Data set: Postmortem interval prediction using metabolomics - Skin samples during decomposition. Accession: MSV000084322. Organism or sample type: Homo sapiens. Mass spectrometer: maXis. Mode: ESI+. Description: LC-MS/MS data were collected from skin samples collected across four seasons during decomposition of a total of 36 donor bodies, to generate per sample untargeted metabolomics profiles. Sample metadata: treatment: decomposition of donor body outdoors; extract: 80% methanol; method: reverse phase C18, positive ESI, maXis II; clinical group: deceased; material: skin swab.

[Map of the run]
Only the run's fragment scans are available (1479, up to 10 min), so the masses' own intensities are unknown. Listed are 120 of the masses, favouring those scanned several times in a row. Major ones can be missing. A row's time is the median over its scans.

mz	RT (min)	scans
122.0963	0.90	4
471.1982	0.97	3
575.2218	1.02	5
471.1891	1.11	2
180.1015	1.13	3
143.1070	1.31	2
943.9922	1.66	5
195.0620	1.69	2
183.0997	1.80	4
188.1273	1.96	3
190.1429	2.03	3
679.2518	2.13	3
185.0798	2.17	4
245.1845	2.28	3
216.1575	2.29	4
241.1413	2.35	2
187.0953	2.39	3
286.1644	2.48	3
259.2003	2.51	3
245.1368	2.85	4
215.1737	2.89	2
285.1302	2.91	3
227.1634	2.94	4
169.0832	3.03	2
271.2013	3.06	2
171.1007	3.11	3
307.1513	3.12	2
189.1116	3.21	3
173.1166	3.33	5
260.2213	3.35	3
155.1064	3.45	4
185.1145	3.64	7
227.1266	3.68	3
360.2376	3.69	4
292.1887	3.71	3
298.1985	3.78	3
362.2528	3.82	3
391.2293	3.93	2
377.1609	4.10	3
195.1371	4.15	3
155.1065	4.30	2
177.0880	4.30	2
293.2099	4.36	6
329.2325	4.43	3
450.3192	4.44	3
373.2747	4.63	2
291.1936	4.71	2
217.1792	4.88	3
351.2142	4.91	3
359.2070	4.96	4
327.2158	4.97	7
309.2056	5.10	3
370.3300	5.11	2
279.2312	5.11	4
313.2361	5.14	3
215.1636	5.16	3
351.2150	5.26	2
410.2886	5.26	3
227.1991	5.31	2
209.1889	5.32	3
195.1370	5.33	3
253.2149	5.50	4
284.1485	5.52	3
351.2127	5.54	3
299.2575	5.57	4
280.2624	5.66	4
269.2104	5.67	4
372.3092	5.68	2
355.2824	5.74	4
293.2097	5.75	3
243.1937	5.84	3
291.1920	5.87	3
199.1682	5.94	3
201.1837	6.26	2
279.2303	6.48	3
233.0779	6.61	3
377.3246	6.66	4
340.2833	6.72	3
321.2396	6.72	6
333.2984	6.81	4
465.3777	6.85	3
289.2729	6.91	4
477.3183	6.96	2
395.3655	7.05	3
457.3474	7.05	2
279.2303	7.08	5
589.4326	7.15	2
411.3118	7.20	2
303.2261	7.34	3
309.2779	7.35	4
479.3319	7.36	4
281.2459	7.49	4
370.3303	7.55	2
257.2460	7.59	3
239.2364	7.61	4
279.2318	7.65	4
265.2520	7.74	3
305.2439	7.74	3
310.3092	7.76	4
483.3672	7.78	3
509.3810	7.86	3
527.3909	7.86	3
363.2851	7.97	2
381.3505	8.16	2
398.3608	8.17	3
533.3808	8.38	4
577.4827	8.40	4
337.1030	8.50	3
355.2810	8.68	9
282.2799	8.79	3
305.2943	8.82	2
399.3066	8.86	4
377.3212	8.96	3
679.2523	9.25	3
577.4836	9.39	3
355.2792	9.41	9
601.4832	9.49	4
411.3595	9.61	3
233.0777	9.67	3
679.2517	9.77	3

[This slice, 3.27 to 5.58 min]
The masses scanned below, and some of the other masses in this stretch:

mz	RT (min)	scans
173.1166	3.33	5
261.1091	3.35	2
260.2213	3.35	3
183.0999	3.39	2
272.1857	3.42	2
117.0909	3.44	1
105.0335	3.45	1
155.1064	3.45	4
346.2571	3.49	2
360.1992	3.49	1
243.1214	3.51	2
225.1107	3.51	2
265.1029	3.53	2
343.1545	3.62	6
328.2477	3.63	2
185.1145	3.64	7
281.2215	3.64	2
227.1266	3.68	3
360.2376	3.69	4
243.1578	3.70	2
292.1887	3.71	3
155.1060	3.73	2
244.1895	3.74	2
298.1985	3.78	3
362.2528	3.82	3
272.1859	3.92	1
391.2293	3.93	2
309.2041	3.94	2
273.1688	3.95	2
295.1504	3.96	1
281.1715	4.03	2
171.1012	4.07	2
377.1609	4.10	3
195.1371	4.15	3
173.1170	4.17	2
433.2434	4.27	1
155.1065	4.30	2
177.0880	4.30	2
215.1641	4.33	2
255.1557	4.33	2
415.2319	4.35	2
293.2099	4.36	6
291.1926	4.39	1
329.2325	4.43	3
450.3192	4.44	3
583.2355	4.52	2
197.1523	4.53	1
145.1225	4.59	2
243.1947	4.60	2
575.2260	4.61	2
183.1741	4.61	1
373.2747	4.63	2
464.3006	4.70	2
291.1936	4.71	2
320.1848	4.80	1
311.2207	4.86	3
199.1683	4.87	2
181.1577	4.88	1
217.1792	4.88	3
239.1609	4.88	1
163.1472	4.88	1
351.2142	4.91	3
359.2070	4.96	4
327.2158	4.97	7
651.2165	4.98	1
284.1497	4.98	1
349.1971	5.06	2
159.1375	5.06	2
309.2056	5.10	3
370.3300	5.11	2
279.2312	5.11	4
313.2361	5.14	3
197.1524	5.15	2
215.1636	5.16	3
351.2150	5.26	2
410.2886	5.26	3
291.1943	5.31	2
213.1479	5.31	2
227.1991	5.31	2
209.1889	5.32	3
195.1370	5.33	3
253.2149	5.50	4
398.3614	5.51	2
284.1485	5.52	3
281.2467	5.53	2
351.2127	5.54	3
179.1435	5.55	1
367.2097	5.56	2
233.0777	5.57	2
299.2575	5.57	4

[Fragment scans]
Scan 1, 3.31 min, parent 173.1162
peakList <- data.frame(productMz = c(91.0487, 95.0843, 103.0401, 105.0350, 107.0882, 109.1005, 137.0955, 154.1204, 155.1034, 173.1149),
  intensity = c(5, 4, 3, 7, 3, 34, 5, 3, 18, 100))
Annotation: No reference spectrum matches. Formula: undetermined. Mass differences fit 2 H2O to 137.0955, CH2O2 + H2O to 109.1005.

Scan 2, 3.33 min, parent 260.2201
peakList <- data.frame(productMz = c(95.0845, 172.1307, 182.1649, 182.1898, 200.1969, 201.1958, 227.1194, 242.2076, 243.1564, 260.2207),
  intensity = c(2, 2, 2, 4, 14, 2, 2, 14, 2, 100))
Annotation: Ion C14H30NO3+, likely [M+H]+ of C14H29NO3; structure open.

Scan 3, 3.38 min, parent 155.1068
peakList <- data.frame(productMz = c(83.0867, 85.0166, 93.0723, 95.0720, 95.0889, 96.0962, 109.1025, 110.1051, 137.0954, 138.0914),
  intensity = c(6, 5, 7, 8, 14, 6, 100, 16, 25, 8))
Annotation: Ion C9H15O2+, likely [M+H]+ of C9H14O2; structure open. A better scan would help confirm this.
Possible structures for C9H14O2 [M+H]+ (probability): 4-methyl-2-propan-2-yl-2,3-dihydropyran-6-one, CC1=CC(=O)OC(C(C)C)C1 (34%); 2-nonen-4-olide, CCCCCC1C=CC(=O)O1 (14%); 2-butan-2-yl-2,3-dihydropyran-6-one, CCC(C)C1CC=CC(=O)O1 (3%); 2-butyl-3-methyl-2H-furan-5-one, CCCCC1OC(=O)C=C1C (3%); 2-(3-methylcyclohexen-1-yl)acetic acid, CC1C=C(CC(=O)O)CCC1 (3%); not listed (43%)
Peak assignments: 83.0867 = C6H11+; 109.1025 = C8H13+; 137.0954 = C9H13O+

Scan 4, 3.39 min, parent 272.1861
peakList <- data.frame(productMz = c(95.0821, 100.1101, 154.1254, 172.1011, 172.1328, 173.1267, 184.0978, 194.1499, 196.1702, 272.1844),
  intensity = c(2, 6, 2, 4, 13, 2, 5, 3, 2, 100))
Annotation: Best ion formula, uncertain: C14H26NO4+. Another ion of the same compound would help confirm this.

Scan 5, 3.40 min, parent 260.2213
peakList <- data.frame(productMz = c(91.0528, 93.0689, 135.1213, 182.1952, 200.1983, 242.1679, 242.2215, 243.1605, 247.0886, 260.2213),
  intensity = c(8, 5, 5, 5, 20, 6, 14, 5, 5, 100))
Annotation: Composition C14H30NO3+; not identified further. A better scan would help confirm this.

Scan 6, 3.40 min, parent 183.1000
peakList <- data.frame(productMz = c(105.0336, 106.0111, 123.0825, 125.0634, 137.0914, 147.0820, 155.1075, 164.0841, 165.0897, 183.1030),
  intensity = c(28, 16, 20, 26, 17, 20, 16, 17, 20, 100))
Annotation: Best ion formula, uncertain: C10H15O3+.

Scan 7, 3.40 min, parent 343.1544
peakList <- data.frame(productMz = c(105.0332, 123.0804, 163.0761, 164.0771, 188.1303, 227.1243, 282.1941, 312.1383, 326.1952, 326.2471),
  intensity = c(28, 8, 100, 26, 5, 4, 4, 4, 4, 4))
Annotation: [M+H]+ of C20H22O5; best candidate, uncertain: Di(propylene glycol) dibenzoate, CC(COCC(C)OC(=O)c1ccccc1)OC(=O)c1ccccc1. A better scan would help confirm this.
Possible structures for C20H22O5 [M+H]+ (probability): Di(propylene glycol) dibenzoate, CC(COCC(C)OC(=O)c1ccccc1)OC(=O)c1ccccc1 (59%); 2-(2-benzoyloxypropoxy)propyl benzoate, CC(COC(=O)c1ccccc1)OCC(C)OC(=O)c1ccccc1 (4%); not listed (37%)
Peak assignments: 105.0332 = C7H5O+; 123.0804 = C8H11O+; 163.0761 = C10H11O2+

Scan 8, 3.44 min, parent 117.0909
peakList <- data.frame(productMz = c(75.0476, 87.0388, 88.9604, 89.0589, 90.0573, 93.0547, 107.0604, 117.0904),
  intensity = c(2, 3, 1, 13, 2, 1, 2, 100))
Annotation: Ion C6H13O2+, likely [M+H]+ of C6H12O2; structure open. A better scan would help confirm this.
Possible structures for C6H12O2 [M+H]+ (probability): hexanoate, CCCCCC(=O)O (21%); 2-Methylvaleric Acid, CCCC(C)C(=O)O (10%); ethyl butanoate, CCCC(=O)OCC (10%); Methyl pentanoate, CCCCC(=O)OC (8%); 2-ethylbutyric acid, CCC(CC)C(=O)O (6%); not listed (45%)
Peak assignments: 89.0589 = C4H9O2+; 117.0904 = C6H13O2+ precursor

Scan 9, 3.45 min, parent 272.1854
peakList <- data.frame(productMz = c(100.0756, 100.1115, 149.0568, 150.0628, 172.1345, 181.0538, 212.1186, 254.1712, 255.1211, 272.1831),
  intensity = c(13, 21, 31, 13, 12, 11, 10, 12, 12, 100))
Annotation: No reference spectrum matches. Formula: undetermined. Fragments with one fitting formula: 100.1115 C6H14N+.

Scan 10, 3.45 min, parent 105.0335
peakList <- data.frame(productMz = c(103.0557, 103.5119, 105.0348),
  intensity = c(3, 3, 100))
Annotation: Composition C7H5O+; not identified further. May be an in-source fragment.

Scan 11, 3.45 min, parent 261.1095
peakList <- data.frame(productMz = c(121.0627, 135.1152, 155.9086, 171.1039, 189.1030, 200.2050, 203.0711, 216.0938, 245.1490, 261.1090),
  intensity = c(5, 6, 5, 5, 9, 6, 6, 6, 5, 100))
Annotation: Best ion formula, uncertain: C13H18NaO4+. Another ion of the same compound would help confirm this.

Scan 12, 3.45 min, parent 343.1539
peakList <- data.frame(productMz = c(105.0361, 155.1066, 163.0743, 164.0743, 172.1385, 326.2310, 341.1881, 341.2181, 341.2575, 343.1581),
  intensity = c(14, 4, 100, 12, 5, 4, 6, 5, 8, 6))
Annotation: [M+H]+ of C20H22O5; best candidate, uncertain: Di(propylene glycol) dibenzoate, CC(COCC(C)OC(=O)c1ccccc1)OC(=O)c1ccccc1.
Possible structures for C20H22O5 [M+H]+ (probability): Di(propylene glycol) dibenzoate, CC(COCC(C)OC(=O)c1ccccc1)OC(=O)c1ccccc1 (55%); 2-(2-benzoyloxypropoxy)propyl benzoate, CC(COC(=O)c1ccccc1)OCC(C)OC(=O)c1ccccc1 (5%); not listed (40%)
Peak assignments: 155.1066 = C9H15O2+; 163.0743 = C10H11O2+; 343.1581 = C20H23O5+ precursor

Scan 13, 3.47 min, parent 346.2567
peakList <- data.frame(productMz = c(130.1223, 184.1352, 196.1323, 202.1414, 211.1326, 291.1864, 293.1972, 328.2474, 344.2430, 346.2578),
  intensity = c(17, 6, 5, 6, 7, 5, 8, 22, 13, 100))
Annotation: Best ion formula, uncertain: C18H36NO5+. A better scan would help confirm this.

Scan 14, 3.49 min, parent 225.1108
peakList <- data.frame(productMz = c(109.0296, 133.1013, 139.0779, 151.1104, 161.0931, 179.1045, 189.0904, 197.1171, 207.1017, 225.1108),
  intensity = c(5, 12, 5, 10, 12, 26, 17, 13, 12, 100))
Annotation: Composition C12H17O4+; not identified further.
Peak assignments: 109.0296 = C6H5O2+; 133.1013 = C10H13+; 151.1104 = C10H15O+; 189.0904 = C12H13O2+; 197.1171 = C11H17O3+; 207.1017 = C12H15O3+; 225.1108 = C12H17O4+ precursor

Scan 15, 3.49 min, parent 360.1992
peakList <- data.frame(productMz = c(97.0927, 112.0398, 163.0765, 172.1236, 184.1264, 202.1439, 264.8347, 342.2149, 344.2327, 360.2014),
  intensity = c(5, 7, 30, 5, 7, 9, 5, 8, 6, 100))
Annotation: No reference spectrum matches. Formula: undetermined. Fragments with one fitting formula: 112.0398 C5H6NO2+.

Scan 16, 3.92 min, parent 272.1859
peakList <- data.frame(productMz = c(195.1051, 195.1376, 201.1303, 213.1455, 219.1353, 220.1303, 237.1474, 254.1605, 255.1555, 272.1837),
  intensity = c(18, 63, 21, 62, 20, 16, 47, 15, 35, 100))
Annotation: Best ion formula, uncertain: C14H26NO4+.

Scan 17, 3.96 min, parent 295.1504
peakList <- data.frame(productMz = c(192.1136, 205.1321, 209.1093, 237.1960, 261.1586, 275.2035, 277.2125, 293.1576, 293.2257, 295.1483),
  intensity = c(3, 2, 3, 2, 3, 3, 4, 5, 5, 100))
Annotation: Best ion formula, uncertain: C14H24NaO5+. Another ion of the same compound would help confirm this.

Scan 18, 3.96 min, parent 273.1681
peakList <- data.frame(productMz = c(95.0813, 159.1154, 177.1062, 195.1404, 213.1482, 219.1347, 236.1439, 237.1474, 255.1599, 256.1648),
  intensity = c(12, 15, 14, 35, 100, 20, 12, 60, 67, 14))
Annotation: Ion C14H25O5+, likely [M+H]+ of C14H24O5; structure open. A better scan would help confirm this.
Peak assignments: 159.1154 = C12H15+; 213.1482 = C12H21O3+; 237.1474 = C14H21O3+; 255.1599 = C14H23O4+

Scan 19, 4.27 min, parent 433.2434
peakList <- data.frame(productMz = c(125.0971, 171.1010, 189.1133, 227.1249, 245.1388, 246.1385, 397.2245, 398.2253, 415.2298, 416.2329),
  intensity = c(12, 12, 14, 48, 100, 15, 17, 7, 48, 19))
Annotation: Best ion formula, uncertain: C21H37O9+.
Peak assignments: 125.0971 = C8H13O+; 171.1010 = C9H15O3+; 189.1133 = C9H17O4+; 245.1388 = C12H21O5+; 397.2245 = C21H33O7+; 415.2298 = C21H35O8+

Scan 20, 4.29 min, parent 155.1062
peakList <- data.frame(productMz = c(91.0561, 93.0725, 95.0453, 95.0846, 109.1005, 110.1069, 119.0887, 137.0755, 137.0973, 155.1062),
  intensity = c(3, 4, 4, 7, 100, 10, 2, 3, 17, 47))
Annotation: Ion C9H15O2+, likely [M+H]+ of C9H14O2; structure open.
Possible structures for C9H14O2 [M+H]+ (probability): 2-nonen-4-olide, CCCCCC1C=CC(=O)O1 (43%); 2-butan-2-yl-2,3-dihydropyran-6-one, CCC(C)C1CC=CC(=O)O1 (5%); 2-butyl-3-methyl-2H-furan-5-one, CCCCC1OC(=O)C=C1C (3%); not listed (49%)
Peak assignments: 95.0846 = C7H11+; 109.1005 = C8H13+; 137.0973 = C9H13O+; 155.1062 = C9H15O2+ precursor

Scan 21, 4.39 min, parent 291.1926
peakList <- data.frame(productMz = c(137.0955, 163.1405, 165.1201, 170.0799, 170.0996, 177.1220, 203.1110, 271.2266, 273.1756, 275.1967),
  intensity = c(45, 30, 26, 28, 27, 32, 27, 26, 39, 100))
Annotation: Best ion formula, uncertain: C18H27O3+. A better scan would help confirm this. Some main peaks are unassigned, so the spectrum may be mixed.

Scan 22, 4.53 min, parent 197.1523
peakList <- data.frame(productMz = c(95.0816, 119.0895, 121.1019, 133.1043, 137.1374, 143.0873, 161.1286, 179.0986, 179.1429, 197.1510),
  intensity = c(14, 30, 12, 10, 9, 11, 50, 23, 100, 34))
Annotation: Ion C12H21O2+, likely [M+H]+ of C12H20O2; structure open.

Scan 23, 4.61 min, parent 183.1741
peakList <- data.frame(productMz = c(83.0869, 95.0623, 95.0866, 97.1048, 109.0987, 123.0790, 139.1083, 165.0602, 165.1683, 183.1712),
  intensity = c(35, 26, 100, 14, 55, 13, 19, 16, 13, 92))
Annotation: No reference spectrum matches. Formula: undetermined. Fragments with one fitting formula: 95.0866 C7H11+, 83.0869 C6H11+.

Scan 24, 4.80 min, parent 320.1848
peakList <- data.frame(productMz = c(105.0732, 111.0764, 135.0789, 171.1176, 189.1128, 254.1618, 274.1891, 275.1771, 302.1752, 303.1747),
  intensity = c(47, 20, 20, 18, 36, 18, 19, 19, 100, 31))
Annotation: Best ion formula, uncertain: C18H26NO4+. Some main peaks are unassigned, so the spectrum may be mixed.

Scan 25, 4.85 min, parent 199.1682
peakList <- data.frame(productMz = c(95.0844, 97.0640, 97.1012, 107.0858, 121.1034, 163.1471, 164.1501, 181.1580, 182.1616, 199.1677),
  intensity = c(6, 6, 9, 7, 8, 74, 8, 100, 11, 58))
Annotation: [M+H]+ of C12H22O2; probably gamma-Dodecalactone, CCCCCCCCC1CCC(=O)O1 or a near isomer. Likely class: Lactones.
Peak assignments: 95.0844 = C7H11+; 97.0640 = C6H9O+; 97.1012 = C7H13+; 107.0858 = C8H11+; 163.1471 = C12H19+; 181.1580 = C12H21O+; 199.1677 = C12H23O2+ precursor

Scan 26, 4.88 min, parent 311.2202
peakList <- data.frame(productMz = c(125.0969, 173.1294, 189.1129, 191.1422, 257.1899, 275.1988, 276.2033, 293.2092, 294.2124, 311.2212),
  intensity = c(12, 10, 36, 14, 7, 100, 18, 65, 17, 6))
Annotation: Composition C18H31O4+; not identified further.
Peak assignments: 125.0969 = C8H13O+; 189.1129 = C9H17O4+; 191.1422 = C13H19O+; 257.1899 = C18H25O+; 275.1988 = C18H27O2+; 293.2092 = C18H29O3+; 311.2212 = C18H31O4+ precursor

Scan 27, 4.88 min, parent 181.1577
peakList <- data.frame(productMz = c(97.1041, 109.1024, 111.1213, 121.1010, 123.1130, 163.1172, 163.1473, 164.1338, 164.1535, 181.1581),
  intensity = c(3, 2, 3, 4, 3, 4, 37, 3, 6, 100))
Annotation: Appears at about the same time as scan 25, and the two masses fit one molecule, C12H22O2, as [M+H]+ there and [M+H-H2O]+ here. That would make the ion C12H21O+.
Peak assignments: 109.1024 = C8H13+; 121.1010 = C9H13+; 163.1473 = C12H19+; 181.1581 = C12H21O+ precursor

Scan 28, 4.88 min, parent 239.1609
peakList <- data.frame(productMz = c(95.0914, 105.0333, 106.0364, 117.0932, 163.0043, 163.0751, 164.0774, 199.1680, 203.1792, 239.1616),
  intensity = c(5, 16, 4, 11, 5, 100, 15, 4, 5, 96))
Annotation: Best ion formula, uncertain: C14H23O3+. A better scan would help confirm this. Some main peaks are unassigned, so the spectrum may be mixed.

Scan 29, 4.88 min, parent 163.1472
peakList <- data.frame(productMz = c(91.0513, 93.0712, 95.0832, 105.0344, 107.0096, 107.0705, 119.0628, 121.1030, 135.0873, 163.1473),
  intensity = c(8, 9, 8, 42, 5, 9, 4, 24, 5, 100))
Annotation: Best ion formula, uncertain: C12H19+. Another ion of the same compound would help confirm this.

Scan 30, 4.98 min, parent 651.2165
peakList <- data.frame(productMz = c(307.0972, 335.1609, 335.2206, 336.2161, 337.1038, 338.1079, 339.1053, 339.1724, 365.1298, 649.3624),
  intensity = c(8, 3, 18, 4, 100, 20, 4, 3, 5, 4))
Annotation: Composition C36H36NaO10+; not identified further.

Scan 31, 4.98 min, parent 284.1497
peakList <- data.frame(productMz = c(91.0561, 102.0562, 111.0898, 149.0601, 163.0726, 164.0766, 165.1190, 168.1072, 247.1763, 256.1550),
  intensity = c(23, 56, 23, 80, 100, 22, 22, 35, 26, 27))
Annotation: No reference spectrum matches. Formula: undetermined. Mass differences fit CO to 256.1550. Fragments with one fitting formula: 102.0562 C4H8NO2+.

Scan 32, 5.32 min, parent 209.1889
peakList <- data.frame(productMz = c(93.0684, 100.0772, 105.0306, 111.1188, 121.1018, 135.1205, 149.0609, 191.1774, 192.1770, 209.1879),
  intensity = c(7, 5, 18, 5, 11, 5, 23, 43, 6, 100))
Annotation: Best ion formula, uncertain: C14H25O+.

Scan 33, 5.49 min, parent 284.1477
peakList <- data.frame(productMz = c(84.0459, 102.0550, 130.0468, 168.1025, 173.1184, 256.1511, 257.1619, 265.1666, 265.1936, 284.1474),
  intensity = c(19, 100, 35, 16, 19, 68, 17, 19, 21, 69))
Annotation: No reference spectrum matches. Formula: undetermined. Fragments with one fitting formula: 102.0550 C4H8NO2+, 84.0459 C4H6NO+.

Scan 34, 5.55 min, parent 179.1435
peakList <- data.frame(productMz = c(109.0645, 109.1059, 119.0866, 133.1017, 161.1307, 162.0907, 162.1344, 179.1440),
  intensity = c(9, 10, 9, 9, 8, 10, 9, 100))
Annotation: Ion C12H19O+, likely [M+H]+ of C12H18O; structure open.

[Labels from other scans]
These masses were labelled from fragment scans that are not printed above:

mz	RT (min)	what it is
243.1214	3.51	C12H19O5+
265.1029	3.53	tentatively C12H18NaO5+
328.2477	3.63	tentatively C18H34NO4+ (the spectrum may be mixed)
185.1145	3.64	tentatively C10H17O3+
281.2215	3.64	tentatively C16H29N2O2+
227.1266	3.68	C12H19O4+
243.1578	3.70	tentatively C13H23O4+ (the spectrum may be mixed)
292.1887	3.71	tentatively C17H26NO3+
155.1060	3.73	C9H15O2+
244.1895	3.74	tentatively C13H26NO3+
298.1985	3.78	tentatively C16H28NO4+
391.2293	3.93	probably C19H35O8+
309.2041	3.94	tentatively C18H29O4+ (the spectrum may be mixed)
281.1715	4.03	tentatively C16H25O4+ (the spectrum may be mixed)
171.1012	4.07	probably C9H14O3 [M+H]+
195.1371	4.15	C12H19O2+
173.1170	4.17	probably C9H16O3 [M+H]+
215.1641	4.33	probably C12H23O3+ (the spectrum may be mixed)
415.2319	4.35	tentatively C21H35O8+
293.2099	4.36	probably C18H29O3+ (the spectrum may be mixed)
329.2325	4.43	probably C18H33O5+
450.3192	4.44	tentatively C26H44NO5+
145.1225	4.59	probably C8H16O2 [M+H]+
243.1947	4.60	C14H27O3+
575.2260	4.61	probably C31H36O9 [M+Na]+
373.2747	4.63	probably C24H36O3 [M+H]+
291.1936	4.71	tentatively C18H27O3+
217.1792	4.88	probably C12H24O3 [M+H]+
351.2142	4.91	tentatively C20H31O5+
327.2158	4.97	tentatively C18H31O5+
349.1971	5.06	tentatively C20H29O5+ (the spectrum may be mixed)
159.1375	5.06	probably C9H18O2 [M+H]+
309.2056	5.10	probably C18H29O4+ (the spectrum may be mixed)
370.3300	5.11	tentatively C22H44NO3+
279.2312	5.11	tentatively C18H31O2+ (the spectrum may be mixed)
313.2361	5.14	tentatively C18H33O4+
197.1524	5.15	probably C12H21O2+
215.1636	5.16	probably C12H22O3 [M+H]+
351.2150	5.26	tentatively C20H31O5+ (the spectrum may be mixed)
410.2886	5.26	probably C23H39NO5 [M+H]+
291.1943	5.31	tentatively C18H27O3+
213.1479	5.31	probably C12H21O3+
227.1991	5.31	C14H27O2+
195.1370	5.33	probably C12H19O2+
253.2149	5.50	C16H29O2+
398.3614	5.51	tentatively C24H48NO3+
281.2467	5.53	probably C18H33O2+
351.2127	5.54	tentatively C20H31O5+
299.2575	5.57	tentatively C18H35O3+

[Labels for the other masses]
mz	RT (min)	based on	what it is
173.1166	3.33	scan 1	unassigned
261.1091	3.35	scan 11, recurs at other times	tentatively C13H18NaO4+ (perhaps background, or a peak's tail)
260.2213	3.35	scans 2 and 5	probably C14H29NO3 [M+H]+
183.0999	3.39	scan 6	tentatively C10H15O3+
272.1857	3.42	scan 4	tentatively C14H26NO4+
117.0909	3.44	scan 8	probably C6H12O2 [M+H]+
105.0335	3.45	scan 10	probably C7H5O+
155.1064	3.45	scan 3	probably C9H14O2 [M+H]+
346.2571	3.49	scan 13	tentatively C18H36NO5+
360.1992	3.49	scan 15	unassigned
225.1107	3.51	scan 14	C12H17O4+
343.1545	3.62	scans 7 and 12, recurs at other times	tentatively Di(propylene glycol) dibenzoate, C20H22O5 [M+H]+, usually a lab contaminant (perhaps background, or a peak's tail)
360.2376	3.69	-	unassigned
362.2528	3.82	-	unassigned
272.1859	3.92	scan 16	tentatively C14H26NO4+
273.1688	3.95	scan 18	probably C14H24O5 [M+H]+
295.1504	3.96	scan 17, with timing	probably [M+Na]+ of the molecule that gives 273.1688 (C14H24O5)
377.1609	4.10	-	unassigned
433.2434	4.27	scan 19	tentatively C21H37O9+
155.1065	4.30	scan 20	probably C9H14O2 [M+H]+
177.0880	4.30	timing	probably [M+Na]+ of the molecule that gives 155.1065 (C9H14O2)
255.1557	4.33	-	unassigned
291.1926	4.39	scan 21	tentatively C18H27O3+ (the spectrum may be mixed)
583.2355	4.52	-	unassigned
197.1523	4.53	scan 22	probably C12H20O2 [M+H]+
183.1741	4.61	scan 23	unassigned
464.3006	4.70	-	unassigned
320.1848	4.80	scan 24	tentatively C18H26NO4+ (the spectrum may be mixed)
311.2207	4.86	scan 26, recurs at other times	C18H31O4+ (perhaps background, or a peak's tail)
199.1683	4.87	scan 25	likely gamma-Dodecalactone or an isomer, C12H22O2 [M+H]+
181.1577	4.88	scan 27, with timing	probably [M+H-H2O]+ of the molecule that gives 199.1683 (likely gamma-Dodecalactone or an isomer)
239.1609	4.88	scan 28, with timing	tentatively C14H23O3+ (the spectrum may be mixed), though it may just be [M+Na]+ of the molecule that gives 217.1792 (C12H24O3)
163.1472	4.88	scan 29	tentatively C12H19+
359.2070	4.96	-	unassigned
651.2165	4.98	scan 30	C36H36NaO10+
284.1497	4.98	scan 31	unassigned
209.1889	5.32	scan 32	tentatively C14H25O+
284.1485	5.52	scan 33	unassigned
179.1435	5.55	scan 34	probably C12H18O [M+H]+
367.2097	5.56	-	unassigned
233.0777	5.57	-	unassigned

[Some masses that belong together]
- At 3.95 min, 2 masses probably come from one molecule, C14H24O5: 273.1688 [M+H]+ and 295.1504 [M+Na]+.
- At 4.30 min, 2 masses probably come from one molecule, C9H14O2: 155.1065 [M+H]+ and 177.0880 [M+Na]+.
- At 4.87 min, 2 masses probably come from one molecule, likely gamma-Dodecalactone or an isomer (C12H22O2): 199.1683 [M+H]+ and 181.1577 [M+H-H2O]+.